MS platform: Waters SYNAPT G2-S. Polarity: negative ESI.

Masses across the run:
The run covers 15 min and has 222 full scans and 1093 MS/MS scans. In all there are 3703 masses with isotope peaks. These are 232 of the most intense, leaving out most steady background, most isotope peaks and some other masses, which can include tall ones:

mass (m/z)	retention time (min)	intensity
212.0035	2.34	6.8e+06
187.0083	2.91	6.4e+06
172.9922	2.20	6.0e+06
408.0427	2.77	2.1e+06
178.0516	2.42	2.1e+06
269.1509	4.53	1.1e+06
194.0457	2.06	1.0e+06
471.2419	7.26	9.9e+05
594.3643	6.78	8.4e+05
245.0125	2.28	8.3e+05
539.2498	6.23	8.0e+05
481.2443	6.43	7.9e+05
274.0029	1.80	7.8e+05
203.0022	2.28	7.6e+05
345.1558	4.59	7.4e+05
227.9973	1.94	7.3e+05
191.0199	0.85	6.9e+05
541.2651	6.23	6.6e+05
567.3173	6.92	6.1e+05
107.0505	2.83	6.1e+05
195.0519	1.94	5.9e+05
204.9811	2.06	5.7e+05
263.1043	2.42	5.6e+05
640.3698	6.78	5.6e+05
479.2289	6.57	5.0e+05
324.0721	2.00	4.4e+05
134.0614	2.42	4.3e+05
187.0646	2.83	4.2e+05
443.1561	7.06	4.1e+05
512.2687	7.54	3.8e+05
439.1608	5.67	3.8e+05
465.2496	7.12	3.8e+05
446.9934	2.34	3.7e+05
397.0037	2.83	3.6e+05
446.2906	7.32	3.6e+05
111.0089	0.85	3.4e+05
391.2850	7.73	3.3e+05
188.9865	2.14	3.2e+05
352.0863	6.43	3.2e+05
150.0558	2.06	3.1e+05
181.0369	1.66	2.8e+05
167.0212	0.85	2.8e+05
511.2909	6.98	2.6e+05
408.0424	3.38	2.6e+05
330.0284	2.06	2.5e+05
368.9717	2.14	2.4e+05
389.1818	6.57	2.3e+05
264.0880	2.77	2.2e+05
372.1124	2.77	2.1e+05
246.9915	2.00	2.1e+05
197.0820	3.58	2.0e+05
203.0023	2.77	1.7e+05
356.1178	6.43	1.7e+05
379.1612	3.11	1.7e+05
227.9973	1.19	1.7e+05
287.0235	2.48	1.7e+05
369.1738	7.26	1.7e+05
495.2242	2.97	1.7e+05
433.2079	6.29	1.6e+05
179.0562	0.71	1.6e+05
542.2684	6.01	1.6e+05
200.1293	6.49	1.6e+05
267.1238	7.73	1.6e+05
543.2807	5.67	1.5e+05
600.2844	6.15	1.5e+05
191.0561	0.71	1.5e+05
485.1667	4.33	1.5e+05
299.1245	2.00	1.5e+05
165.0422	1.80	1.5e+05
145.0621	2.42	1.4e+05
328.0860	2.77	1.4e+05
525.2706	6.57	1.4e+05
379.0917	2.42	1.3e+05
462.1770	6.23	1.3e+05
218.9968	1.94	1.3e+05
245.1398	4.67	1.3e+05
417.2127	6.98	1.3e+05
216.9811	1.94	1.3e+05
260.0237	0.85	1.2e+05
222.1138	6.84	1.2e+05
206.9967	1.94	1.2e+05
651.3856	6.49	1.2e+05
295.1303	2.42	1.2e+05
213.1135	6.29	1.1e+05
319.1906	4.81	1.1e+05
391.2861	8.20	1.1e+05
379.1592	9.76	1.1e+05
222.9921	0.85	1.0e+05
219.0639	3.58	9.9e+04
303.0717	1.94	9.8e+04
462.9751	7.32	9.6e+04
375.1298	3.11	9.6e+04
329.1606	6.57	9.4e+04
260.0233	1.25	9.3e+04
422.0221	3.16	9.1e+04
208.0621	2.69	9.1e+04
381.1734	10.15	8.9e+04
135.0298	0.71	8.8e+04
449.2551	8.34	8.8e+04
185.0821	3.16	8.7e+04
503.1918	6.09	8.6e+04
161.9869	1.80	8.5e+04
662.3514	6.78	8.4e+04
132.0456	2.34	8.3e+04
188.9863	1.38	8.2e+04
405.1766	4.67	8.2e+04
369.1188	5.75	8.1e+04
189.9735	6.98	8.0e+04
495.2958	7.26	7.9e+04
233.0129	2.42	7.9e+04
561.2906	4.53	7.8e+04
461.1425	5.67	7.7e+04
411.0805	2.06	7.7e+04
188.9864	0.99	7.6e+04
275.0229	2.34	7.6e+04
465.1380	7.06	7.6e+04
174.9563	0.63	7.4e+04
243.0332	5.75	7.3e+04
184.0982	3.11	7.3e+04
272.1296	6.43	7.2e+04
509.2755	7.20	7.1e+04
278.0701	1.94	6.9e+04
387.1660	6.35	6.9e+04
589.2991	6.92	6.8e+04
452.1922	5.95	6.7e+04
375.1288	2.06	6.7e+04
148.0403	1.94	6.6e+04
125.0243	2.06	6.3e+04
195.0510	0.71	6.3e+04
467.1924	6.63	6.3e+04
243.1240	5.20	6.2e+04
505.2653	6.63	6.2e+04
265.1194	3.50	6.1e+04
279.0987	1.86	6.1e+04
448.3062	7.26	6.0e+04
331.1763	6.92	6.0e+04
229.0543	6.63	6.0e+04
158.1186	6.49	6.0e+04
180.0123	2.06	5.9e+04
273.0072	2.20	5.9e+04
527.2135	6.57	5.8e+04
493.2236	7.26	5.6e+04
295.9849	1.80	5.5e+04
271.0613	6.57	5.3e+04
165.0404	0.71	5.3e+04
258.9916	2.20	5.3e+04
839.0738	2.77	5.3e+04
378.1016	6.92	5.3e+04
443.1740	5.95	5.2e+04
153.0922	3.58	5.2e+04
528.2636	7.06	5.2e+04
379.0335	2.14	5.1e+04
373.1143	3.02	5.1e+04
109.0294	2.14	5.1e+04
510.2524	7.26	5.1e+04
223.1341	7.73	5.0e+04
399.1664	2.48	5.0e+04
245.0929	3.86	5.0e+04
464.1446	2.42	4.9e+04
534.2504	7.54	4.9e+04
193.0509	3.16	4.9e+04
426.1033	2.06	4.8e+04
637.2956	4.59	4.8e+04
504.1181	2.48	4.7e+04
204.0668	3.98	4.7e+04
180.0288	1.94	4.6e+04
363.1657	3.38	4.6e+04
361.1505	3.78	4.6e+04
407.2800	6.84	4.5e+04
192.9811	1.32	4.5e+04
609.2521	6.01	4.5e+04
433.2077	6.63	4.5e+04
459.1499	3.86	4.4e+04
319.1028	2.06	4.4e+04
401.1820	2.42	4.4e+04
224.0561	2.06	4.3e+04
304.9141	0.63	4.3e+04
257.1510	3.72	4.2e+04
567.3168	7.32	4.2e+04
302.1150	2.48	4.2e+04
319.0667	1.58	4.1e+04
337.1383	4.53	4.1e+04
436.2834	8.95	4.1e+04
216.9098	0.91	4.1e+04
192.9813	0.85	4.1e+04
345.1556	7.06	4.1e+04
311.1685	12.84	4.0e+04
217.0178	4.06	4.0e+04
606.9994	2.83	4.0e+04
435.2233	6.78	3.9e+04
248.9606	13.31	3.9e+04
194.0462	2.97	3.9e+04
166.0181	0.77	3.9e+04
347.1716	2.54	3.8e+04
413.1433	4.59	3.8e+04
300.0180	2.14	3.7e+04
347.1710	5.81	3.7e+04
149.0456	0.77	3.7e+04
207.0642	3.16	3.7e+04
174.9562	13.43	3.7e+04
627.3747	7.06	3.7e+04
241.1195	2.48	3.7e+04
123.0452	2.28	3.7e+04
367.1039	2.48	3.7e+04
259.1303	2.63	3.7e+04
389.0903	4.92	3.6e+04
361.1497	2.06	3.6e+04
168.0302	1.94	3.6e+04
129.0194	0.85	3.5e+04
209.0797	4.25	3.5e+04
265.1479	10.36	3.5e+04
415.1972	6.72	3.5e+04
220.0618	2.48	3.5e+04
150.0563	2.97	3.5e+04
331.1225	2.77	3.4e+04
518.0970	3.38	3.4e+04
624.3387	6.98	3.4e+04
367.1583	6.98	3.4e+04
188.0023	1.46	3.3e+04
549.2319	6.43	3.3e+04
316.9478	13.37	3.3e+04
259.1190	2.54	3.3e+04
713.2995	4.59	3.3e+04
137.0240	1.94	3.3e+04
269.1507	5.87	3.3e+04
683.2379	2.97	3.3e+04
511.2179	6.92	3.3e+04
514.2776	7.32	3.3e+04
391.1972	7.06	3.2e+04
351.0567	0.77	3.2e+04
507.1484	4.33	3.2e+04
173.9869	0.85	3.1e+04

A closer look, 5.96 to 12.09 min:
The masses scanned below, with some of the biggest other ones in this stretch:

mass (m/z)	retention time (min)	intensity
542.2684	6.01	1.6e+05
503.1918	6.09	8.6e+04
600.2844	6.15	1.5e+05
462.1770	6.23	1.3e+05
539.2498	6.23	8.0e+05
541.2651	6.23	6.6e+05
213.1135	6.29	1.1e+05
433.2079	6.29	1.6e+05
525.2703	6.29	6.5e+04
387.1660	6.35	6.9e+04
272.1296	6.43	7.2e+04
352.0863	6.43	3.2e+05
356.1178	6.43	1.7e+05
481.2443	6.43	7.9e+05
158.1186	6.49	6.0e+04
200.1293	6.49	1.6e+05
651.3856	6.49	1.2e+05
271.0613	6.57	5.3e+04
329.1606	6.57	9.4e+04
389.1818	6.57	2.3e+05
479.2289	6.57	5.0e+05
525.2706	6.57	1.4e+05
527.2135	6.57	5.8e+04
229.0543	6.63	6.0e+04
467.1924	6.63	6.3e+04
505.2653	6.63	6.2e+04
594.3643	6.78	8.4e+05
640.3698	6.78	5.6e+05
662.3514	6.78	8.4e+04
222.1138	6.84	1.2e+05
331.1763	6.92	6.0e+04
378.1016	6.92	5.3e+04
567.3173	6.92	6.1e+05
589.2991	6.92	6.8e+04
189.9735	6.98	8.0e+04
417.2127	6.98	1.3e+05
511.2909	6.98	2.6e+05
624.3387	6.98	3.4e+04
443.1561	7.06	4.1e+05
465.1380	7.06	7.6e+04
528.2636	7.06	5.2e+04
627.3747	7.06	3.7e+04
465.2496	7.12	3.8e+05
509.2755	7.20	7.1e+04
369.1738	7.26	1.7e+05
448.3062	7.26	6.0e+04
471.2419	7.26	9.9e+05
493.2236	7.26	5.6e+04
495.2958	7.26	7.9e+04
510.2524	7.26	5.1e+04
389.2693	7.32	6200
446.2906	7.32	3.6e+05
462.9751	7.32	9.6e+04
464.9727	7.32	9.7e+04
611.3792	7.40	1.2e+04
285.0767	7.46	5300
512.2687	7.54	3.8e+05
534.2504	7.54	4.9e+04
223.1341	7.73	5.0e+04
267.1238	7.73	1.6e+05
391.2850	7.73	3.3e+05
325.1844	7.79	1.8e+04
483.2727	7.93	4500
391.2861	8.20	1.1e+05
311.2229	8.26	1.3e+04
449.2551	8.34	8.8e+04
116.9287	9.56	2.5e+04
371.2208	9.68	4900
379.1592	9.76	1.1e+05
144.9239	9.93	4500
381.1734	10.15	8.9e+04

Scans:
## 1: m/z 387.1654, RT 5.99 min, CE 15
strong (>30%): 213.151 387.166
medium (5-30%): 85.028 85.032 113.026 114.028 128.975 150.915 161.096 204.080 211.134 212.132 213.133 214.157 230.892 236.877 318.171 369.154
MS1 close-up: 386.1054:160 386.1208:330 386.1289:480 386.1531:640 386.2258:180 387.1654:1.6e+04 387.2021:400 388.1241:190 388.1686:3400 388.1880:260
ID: Ion formula probably C18H27O9-.

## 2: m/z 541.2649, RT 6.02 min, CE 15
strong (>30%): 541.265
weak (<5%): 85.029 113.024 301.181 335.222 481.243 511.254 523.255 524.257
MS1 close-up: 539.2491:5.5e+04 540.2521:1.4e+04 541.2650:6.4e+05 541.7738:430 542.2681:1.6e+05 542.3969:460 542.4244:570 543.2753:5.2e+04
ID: Ion formula probably C27H41O11-. A better scan would help confirm this. (p = 0.76).
Fragment ions:
- 85.029 = C4H5O2-
- 113.024 = C5H5O3-
- 301.181 = C19H25O3-
- 335.222 = C20H31O4-
- 481.243 = C25H37O9- (loss of C2H4O2)
- 511.254 = C26H39O10- (loss of CH2O)
- 523.255 = C27H39O10- (loss of H2O)
- 541.265 = precursor

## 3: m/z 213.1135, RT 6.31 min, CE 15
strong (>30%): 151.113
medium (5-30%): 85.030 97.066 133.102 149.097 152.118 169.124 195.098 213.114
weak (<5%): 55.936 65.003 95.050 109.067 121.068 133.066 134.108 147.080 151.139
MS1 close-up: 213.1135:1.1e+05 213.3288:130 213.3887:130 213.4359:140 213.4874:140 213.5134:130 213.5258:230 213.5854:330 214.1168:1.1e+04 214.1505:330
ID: The ion is C11H17O4-. (p = 1.00).
Fragment ions:
- 85.030 = C4H5O2-
- 97.066 = C6H9O-
- 109.067 = C7H9O-
- 133.102 = C10H13- (loss of CH4O4)
- 147.080 = C10H11O-
- 149.097 = C10H13O- (loss of CH2O2 + H2O)
- 151.113 = C10H15O- (loss of CH2O3)
- 169.124 = C10H17O2- (loss of CO2)
- 213.114 = precursor

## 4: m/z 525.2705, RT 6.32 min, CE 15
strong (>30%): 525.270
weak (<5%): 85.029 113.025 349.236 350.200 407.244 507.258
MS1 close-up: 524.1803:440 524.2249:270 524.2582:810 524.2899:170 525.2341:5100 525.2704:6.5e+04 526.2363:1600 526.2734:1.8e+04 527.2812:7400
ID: C27H41O10-; most likely C27H42O10 as [M-H]-. No structure assigned. (p = 0.93).
Fragment ions:
- 85.029 = C4H5O2-
- 113.025 = C5H5O3-
- 349.236 = C21H33O4-
- 407.244 = C23H35O6-
- 507.258 = C27H39O9- (loss of H2O)
- 525.270 = precursor

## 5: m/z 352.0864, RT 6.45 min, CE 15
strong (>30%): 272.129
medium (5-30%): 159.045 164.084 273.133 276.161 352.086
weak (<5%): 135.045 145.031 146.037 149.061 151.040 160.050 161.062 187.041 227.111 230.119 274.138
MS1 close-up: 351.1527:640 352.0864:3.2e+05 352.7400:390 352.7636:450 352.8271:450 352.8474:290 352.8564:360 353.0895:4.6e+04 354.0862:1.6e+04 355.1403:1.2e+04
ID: C16H18NO6S-; most likely C16H19NO6S as [M-H]-. No structure assigned. (p = 0.95).
Fragment ions:
- 159.045 = C10H7O2-
- 272.129 = C16H18NO3- (loss of SO3)
- 352.086 = precursor

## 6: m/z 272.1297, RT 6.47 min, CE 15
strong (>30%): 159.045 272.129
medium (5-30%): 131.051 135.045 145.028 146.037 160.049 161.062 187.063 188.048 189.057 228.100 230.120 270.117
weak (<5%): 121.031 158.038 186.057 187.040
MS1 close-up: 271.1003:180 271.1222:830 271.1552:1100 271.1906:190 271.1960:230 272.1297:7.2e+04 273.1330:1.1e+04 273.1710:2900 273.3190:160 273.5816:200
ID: Comes out with scan 5, which has this ion among its fragments, so it may be a piece formed before the scan. Without that clue: C16H18NO3-; most likely C16H19NO3 as [M-H]-. No structure assigned. (p = 0.92).
Ranked candidates for C16H19NO3 [M-H]-:
- O=C(C=CC=Cc1ccc(O)c(O)c1)N1CCCCC1, p=26%
- something else, p=74%
Fragment ions:
- 121.031 = C7H5O2-
- 131.051 = C9H7O-
- 135.045 = C8H7O2-
- 159.045 = C10H7O2-
- 161.062 = C10H9O2-
- 186.057 = C11H8NO2- (loss of C5H10O)
- 187.040 = C11H7O3- (loss of C5H11N)
- 189.057 = C11H9O3- (loss of C5H9N)
- 230.120 = C14H16NO2- (loss of C2H2O)
- 272.129 = precursor

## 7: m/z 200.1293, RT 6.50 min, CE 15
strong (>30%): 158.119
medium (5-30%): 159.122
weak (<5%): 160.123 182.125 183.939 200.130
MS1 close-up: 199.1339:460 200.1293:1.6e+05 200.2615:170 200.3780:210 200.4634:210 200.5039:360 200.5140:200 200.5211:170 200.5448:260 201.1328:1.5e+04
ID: C10H18NO3-; most likely C10H19NO3 as [M-H]-. No structure assigned. (p = 0.99). Class: Carboxylic acids and derivatives.
Ranked candidates for C10H19NO3 [M-H]-:
- N-Acetylaminooctanoic acid, CCCCCCC(NC(C)=O)C(=O)O, p=15%
- 2-acetamido-6-methylheptanoic acid, CC(=O)NC(CCCC(C)C)C(=O)O, p=3%
- something else, p=82%
Fragment ions:
- 158.119 = C8H16NO2- (loss of C2H2O)
- 200.130 = precursor

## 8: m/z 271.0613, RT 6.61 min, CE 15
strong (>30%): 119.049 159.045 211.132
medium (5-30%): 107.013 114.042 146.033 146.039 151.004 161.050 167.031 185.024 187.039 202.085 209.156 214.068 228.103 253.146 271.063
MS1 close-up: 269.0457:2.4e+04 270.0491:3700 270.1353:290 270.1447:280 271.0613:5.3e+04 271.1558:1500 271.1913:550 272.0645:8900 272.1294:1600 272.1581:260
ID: The ion is C15H11O5-. (p = 0.92).
Fragment ions:
- 119.049 = C8H7O-
- 159.045 = C10H7O2-
- 187.039 = C11H7O3- (loss of C4H4O2)
- 271.063 = precursor

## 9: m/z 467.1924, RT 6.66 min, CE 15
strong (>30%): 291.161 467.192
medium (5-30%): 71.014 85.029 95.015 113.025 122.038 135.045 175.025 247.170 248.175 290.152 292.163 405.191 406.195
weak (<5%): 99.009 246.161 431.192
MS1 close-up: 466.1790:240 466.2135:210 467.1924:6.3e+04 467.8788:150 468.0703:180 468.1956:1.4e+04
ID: C23H31O10-; most likely C23H32O10 as [M-H]-. No structure assigned. (p = 0.95).
Fragment ions:
- 71.014 = C3H3O2-
- 85.029 = C4H5O2-
- 95.015 = C5H3O2-
- 113.025 = C5H5O3-
- 135.045 = C8H7O2-
- 175.025 = C6H7O6-
- 247.170 = C16H23O2-
- 291.161 = C17H23O4-
- 405.191 = C22H29O7- (loss of CH2O3)
- 467.192 = precursor

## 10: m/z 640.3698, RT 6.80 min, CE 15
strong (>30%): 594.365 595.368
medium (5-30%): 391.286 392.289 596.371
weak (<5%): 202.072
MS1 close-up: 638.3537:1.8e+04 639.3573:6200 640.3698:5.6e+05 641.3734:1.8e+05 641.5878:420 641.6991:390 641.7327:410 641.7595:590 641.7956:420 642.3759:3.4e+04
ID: The ion is C33H54NO11-. (p = 1.00). Class: Steroids and steroid derivatives.
Fragment ions:
- 391.286 = C24H39O4-
- 594.365 = C32H52NO9- (loss of CH2O2)

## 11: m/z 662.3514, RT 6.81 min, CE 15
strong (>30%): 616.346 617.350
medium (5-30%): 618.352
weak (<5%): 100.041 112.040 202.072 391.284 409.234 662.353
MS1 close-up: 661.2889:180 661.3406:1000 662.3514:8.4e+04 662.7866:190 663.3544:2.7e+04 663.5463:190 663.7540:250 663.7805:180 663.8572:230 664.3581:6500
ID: Elutes with scan 10, and the two masses fit one molecule, C32H53NO9, as [M+HCOO]- there and [M-H+HCOONa]- here. The ion is then C33H53NNaO11-.
Fragment ions:
- 616.346 = C32H51NNaO9- (loss of CH2O2)
- 662.353 = precursor

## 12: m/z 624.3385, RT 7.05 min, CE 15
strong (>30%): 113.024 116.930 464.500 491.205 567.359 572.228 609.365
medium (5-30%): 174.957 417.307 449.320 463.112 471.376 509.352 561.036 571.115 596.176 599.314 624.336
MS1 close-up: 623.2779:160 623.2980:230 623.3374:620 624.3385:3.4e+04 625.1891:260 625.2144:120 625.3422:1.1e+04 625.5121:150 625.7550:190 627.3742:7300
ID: Ion formula probably C32H50NO11-. The call may need more than this one scan. Some main peaks are unassigned, so the spectrum may be mixed.

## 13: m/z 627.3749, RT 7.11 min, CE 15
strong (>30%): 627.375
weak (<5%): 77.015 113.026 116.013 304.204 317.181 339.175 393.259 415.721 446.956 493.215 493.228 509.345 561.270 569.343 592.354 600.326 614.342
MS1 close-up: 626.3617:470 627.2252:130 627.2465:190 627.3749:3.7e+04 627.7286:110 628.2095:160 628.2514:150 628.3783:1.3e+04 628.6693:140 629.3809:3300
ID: No formula scored well. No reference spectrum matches.

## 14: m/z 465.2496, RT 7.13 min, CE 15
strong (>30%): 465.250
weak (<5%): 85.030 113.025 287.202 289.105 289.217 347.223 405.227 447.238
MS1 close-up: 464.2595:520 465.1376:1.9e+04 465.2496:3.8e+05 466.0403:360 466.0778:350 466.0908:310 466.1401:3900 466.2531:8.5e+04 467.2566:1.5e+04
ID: The ion is C25H37O8-. (p = 0.99). Class: Steroids and steroid derivatives.
Fragment ions:
- 85.030 = C4H5O2-
- 113.025 = C5H5O3-
- 287.202 = C19H27O2-
- 289.217 = C19H29O2-
- 347.223 = C21H31O4-
- 405.227 = C23H33O6- (loss of C2H4O2)
- 447.238 = C25H35O7- (loss of H2O)
- 465.250 = precursor

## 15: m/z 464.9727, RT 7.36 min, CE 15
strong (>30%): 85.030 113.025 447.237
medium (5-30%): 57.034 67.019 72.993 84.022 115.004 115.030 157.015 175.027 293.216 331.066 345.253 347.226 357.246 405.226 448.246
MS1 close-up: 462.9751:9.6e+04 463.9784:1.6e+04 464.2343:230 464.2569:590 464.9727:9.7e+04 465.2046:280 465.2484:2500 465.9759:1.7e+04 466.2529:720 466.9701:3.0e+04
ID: Ion formula probably C18H14Cl3O8-. What was isolated is the M+2 isotope of that ion. (p = 0.62)

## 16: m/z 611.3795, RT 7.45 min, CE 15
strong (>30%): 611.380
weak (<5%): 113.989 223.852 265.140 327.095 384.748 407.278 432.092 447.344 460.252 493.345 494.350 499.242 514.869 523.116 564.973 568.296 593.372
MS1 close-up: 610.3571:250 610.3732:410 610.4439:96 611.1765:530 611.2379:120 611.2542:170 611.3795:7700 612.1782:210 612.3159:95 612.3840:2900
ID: Losses from the precursor: H2O to 593.372. No formula scored well. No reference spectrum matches.

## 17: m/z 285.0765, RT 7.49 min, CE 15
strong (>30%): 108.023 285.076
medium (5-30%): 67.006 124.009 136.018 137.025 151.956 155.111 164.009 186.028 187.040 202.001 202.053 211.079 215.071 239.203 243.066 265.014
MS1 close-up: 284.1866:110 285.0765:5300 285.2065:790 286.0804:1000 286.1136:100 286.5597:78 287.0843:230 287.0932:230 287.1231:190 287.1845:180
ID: Tentatively isosakuranetin, COc1ccc(C2CC(=O)c3c(O)cc(O)cc3O2)cc1 or a related isomer (C16H14O5, [M-H]-).

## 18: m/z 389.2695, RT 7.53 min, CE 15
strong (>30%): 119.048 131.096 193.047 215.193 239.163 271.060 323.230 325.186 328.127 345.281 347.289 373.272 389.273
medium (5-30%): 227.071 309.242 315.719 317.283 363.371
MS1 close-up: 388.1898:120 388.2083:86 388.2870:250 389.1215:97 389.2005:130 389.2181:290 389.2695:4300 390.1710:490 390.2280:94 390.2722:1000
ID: Ion formula probably C24H37O4-. Some main peaks are unassigned, so the spectrum may be mixed.

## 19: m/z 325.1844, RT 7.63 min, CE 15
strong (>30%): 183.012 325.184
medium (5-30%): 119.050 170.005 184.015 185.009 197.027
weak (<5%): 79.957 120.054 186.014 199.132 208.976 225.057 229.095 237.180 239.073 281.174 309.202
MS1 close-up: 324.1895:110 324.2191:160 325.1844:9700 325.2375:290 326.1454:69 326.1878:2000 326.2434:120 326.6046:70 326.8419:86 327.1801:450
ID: C18H29O3S-; most likely C18H30O3S as [M-H]-. No structure assigned. (p = 0.99). Class: Benzene and substituted derivatives.
Ranked candidates for C18H30O3S [M-H]-:
- 4-dodecan-6-ylbenzenesulfonic acid, CCCCCCC(CCCCC)c1ccc(S(=O)(=O)O)cc1, p=24%
- 4-dodecan-3-ylbenzenesulfonic acid, CCCCCCCCCC(CC)c1ccc(S(=O)(=O)O)cc1, p=13%
- 4-dodecan-5-ylbenzenesulfonic acid, CCCCCCCC(CCCC)c1ccc(S(=O)(=O)O)cc1, p=11%
- Dodecylbenzenesulfonic acid, CCCCCCCCCCCCc1ccc(S(=O)(=O)O)cc1, p=5%
- 4-dodecan-4-ylbenzenesulfonic acid, CCCCCCCCC(CCC)c1ccc(S(=O)(=O)O)cc1, p=4%
- something else, p=43%
Fragment ions:
- 119.050 = C8H7O-
- 183.012 = C8H7O3S-
- 197.027 = C9H9O3S-
- 325.184 = precursor

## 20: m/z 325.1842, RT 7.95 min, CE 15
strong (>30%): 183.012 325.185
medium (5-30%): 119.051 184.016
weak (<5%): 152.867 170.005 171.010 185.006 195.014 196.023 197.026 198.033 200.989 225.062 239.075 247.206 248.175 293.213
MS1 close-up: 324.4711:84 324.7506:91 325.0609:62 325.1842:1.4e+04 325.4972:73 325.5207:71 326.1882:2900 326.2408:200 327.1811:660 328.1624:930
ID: C18H29O3S-; most likely C18H30O3S as [M-H]-. No structure assigned. (p = 1.00). Class: Benzene and substituted derivatives.
Ranked candidates for C18H30O3S [M-H]-:
- 4-dodecan-6-ylbenzenesulfonic acid, CCCCCCC(CCCCC)c1ccc(S(=O)(=O)O)cc1, p=24%
- 4-dodecan-3-ylbenzenesulfonic acid, CCCCCCCCCC(CC)c1ccc(S(=O)(=O)O)cc1, p=13%
- 4-dodecan-5-ylbenzenesulfonic acid, CCCCCCCC(CCCC)c1ccc(S(=O)(=O)O)cc1, p=11%
- Dodecylbenzenesulfonic acid, CCCCCCCCCCCCc1ccc(S(=O)(=O)O)cc1, p=5%
- 4-dodecan-4-ylbenzenesulfonic acid, CCCCCCCCC(CCC)c1ccc(S(=O)(=O)O)cc1, p=4%
- something else, p=43%
Fragment ions:
- 119.051 = C8H7O-
- 183.012 = C8H7O3S-
- 325.185 = precursor

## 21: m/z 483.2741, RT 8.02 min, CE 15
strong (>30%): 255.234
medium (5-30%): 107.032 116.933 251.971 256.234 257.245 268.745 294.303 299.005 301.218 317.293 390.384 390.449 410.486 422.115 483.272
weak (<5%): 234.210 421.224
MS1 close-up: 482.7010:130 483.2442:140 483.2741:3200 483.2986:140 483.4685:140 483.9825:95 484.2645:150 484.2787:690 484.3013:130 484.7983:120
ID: Probably LPG 16:0, C22H45O9P, as [M-H]-. (p = 0.74).
Fragment ions:
- 255.234 = C16H31O2-
- 301.218 = C20H29O2-
- 483.272 = precursor

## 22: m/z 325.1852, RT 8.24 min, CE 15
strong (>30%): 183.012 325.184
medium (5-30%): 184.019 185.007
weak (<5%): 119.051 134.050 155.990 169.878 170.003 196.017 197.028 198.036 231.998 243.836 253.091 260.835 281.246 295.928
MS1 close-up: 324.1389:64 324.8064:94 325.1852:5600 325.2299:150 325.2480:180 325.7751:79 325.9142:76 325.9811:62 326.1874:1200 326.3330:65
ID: C18H29O3S-; most likely C18H30O3S as [M-H]-. No structure assigned. (p = 0.97). Class: Benzene and substituted derivatives.
Ranked candidates for C18H30O3S [M-H]-:
- 4-dodecan-6-ylbenzenesulfonic acid, CCCCCCC(CCCCC)c1ccc(S(=O)(=O)O)cc1, p=24%
- 4-dodecan-3-ylbenzenesulfonic acid, CCCCCCCCCC(CC)c1ccc(S(=O)(=O)O)cc1, p=13%
- 4-dodecan-5-ylbenzenesulfonic acid, CCCCCCCC(CCCC)c1ccc(S(=O)(=O)O)cc1, p=11%
- Dodecylbenzenesulfonic acid, CCCCCCCCCCCCc1ccc(S(=O)(=O)O)cc1, p=5%
- 4-dodecan-4-ylbenzenesulfonic acid, CCCCCCCCC(CCC)c1ccc(S(=O)(=O)O)cc1, p=4%
- something else, p=43%
Fragment ions:
- 119.051 = C8H7O-
- 183.012 = C8H7O3S-
- 197.028 = C9H9O3S-
- 325.184 = precursor

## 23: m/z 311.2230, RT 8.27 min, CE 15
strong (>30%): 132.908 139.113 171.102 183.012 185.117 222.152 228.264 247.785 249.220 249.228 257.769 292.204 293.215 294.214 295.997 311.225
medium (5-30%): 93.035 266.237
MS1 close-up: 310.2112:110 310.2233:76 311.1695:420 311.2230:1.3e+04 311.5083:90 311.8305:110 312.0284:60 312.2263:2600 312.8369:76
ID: The ion is C18H31O4-. Some main peaks are unassigned, so the spectrum may be mixed.

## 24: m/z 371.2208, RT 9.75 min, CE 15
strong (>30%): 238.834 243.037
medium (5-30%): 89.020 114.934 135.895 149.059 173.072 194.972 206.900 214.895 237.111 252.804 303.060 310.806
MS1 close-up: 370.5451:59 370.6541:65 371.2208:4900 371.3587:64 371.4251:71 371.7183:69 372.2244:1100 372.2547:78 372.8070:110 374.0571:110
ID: Ion formula probably C21H32NaO4-. This ion alone may not settle the call. Some main peaks are unassigned, so the spectrum may be mixed.

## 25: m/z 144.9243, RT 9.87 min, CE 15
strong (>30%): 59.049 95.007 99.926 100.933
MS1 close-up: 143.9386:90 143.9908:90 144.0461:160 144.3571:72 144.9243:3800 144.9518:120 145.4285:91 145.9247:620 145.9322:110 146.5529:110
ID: Likely inorganic or metal-containing ion. A better scan would help confirm this. (p = 0.78)

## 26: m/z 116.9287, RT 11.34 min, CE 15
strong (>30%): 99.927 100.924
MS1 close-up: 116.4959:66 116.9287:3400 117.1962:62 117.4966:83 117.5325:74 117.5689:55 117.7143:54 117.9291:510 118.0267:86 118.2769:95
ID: Likely inorganic or metal-containing ion. A better scan would help confirm this. (p = 0.78)

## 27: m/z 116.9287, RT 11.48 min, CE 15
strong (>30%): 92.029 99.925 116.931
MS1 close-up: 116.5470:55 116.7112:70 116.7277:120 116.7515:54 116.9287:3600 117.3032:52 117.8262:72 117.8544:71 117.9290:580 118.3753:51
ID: Likely inorganic or metal-containing ion. A better scan would help confirm this. (p = 0.78)

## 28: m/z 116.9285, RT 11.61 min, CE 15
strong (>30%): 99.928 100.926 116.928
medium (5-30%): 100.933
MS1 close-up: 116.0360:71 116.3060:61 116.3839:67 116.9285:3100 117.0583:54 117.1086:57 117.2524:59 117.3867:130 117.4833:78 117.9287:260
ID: Likely inorganic or metal-containing ion. A better scan would help confirm this. (p = 0.76)

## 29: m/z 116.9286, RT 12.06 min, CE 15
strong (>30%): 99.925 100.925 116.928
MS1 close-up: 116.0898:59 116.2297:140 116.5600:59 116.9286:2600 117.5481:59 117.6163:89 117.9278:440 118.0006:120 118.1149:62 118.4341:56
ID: Likely inorganic or metal-containing ion. A better scan would help confirm this. (p = 0.75)

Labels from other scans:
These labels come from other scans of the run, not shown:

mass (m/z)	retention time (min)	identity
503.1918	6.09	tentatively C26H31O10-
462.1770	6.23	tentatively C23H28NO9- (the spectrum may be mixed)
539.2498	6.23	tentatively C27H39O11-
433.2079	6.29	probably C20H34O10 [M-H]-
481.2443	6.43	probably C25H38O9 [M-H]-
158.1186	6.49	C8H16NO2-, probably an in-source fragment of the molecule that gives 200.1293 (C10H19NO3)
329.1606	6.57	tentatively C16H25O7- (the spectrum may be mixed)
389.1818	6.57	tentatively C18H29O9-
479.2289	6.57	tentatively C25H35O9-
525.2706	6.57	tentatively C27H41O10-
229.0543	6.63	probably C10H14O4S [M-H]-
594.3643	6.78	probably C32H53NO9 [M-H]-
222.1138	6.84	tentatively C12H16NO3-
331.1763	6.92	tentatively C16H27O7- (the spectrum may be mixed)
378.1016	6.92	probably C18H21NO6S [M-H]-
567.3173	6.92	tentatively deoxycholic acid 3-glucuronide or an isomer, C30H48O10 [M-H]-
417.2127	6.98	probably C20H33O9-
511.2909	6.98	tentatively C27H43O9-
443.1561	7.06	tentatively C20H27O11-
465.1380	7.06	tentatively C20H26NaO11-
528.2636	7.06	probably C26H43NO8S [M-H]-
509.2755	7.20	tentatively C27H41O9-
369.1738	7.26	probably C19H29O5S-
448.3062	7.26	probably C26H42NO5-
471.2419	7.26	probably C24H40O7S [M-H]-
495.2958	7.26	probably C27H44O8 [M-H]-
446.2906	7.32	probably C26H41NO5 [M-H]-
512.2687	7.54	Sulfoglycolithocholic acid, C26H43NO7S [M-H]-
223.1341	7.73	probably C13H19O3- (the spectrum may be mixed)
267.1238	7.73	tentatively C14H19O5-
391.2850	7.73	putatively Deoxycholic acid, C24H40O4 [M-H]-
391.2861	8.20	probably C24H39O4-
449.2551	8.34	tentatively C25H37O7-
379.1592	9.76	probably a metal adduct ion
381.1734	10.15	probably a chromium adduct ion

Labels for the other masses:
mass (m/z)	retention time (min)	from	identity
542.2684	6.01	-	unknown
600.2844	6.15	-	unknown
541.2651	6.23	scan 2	tentatively C27H41O11-
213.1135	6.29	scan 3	C11H17O4-
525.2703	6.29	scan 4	probably C27H42O10 [M-H]-
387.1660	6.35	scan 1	tentatively C18H27O9-
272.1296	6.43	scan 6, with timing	C16H18NO3-, probably an in-source fragment of the molecule that gives 352.0863 (C16H19NO6S)
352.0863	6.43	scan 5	probably C16H19NO6S [M-H]-
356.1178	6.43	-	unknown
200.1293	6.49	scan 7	probably C10H19NO3 [M-H]-
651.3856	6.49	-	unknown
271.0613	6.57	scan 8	C15H11O5-
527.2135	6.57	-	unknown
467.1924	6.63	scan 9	probably C23H32O10 [M-H]-
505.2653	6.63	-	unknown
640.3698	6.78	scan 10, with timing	probably [M+HCOO]- of the molecule that gives 594.3643 (C32H53NO9)
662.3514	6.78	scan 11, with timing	probably [M-H+HCOONa]- of the molecule that gives 594.3643 (C32H53NO9)
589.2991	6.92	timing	probably [M+Na-2H]- of the molecule that gives 567.3173 (tentatively deoxycholic acid 3-glucuronide or an isomer)
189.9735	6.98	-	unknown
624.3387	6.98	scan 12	tentatively C32H50NO11- (the spectrum may be mixed)
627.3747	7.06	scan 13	unknown
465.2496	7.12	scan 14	C25H37O8-
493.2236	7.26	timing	probably [M+Na-2H]- of the molecule that gives 471.2419 (C24H40O7S)
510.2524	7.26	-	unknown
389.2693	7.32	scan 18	tentatively C24H37O4- (the spectrum may be mixed)
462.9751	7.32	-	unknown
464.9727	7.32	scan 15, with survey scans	probably an isotope peak of 462.9751
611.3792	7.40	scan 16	unknown
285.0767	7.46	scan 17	tentatively isosakuranetin or an isomer, C16H14O5 [M-H]-
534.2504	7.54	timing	probably [M+Na-2H]- of the molecule that gives 512.2687 (Sulfoglycolithocholic acid)
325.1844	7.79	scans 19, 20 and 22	probably C18H30O3S [M-H]-
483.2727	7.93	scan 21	likely LPG 16:0, C22H45O9P [M-H]-
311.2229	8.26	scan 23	probably C18H31O4- (the spectrum may be mixed)
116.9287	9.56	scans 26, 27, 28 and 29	probably an inorganic or metal-containing ion
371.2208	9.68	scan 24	tentatively C21H32NaO4- (the spectrum may be mixed)
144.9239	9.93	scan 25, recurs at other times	probably an inorganic or metal-containing ion (perhaps background, or a peak's tail)

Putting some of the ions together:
- At 6.43 min, 2 masses probably come from one molecule, C16H19NO6S: 352.0863 [M-H]- and 272.1296 fragment.
- At 6.49 min, 2 masses probably come from one molecule, C10H19NO3: 200.1293 [M-H]- and 158.1186 fragment.
- At 6.78 min, 3 masses probably come from one molecule, C32H53NO9: 594.3643 [M-H]-, 640.3698 [M+HCOO]- and 662.3514 [M-H+HCOONa]-.
- At 6.92 min, 2 masses probably come from one molecule, tentatively deoxycholic acid 3-glucuronide or an isomer (C30H48O10): 567.3173 [M-H]- and 589.2991 [M+Na-2H]-.
- At 7.26 min, 2 masses probably come from one molecule, C24H40O7S: 471.2419 [M-H]- and 493.2236 [M+Na-2H]-.
- At 7.54 min, 2 masses probably come from one molecule, Sulfoglycolithocholic acid (C26H43NO7S): 512.2687 [M-H]- and 534.2504 [M+Na-2H]-.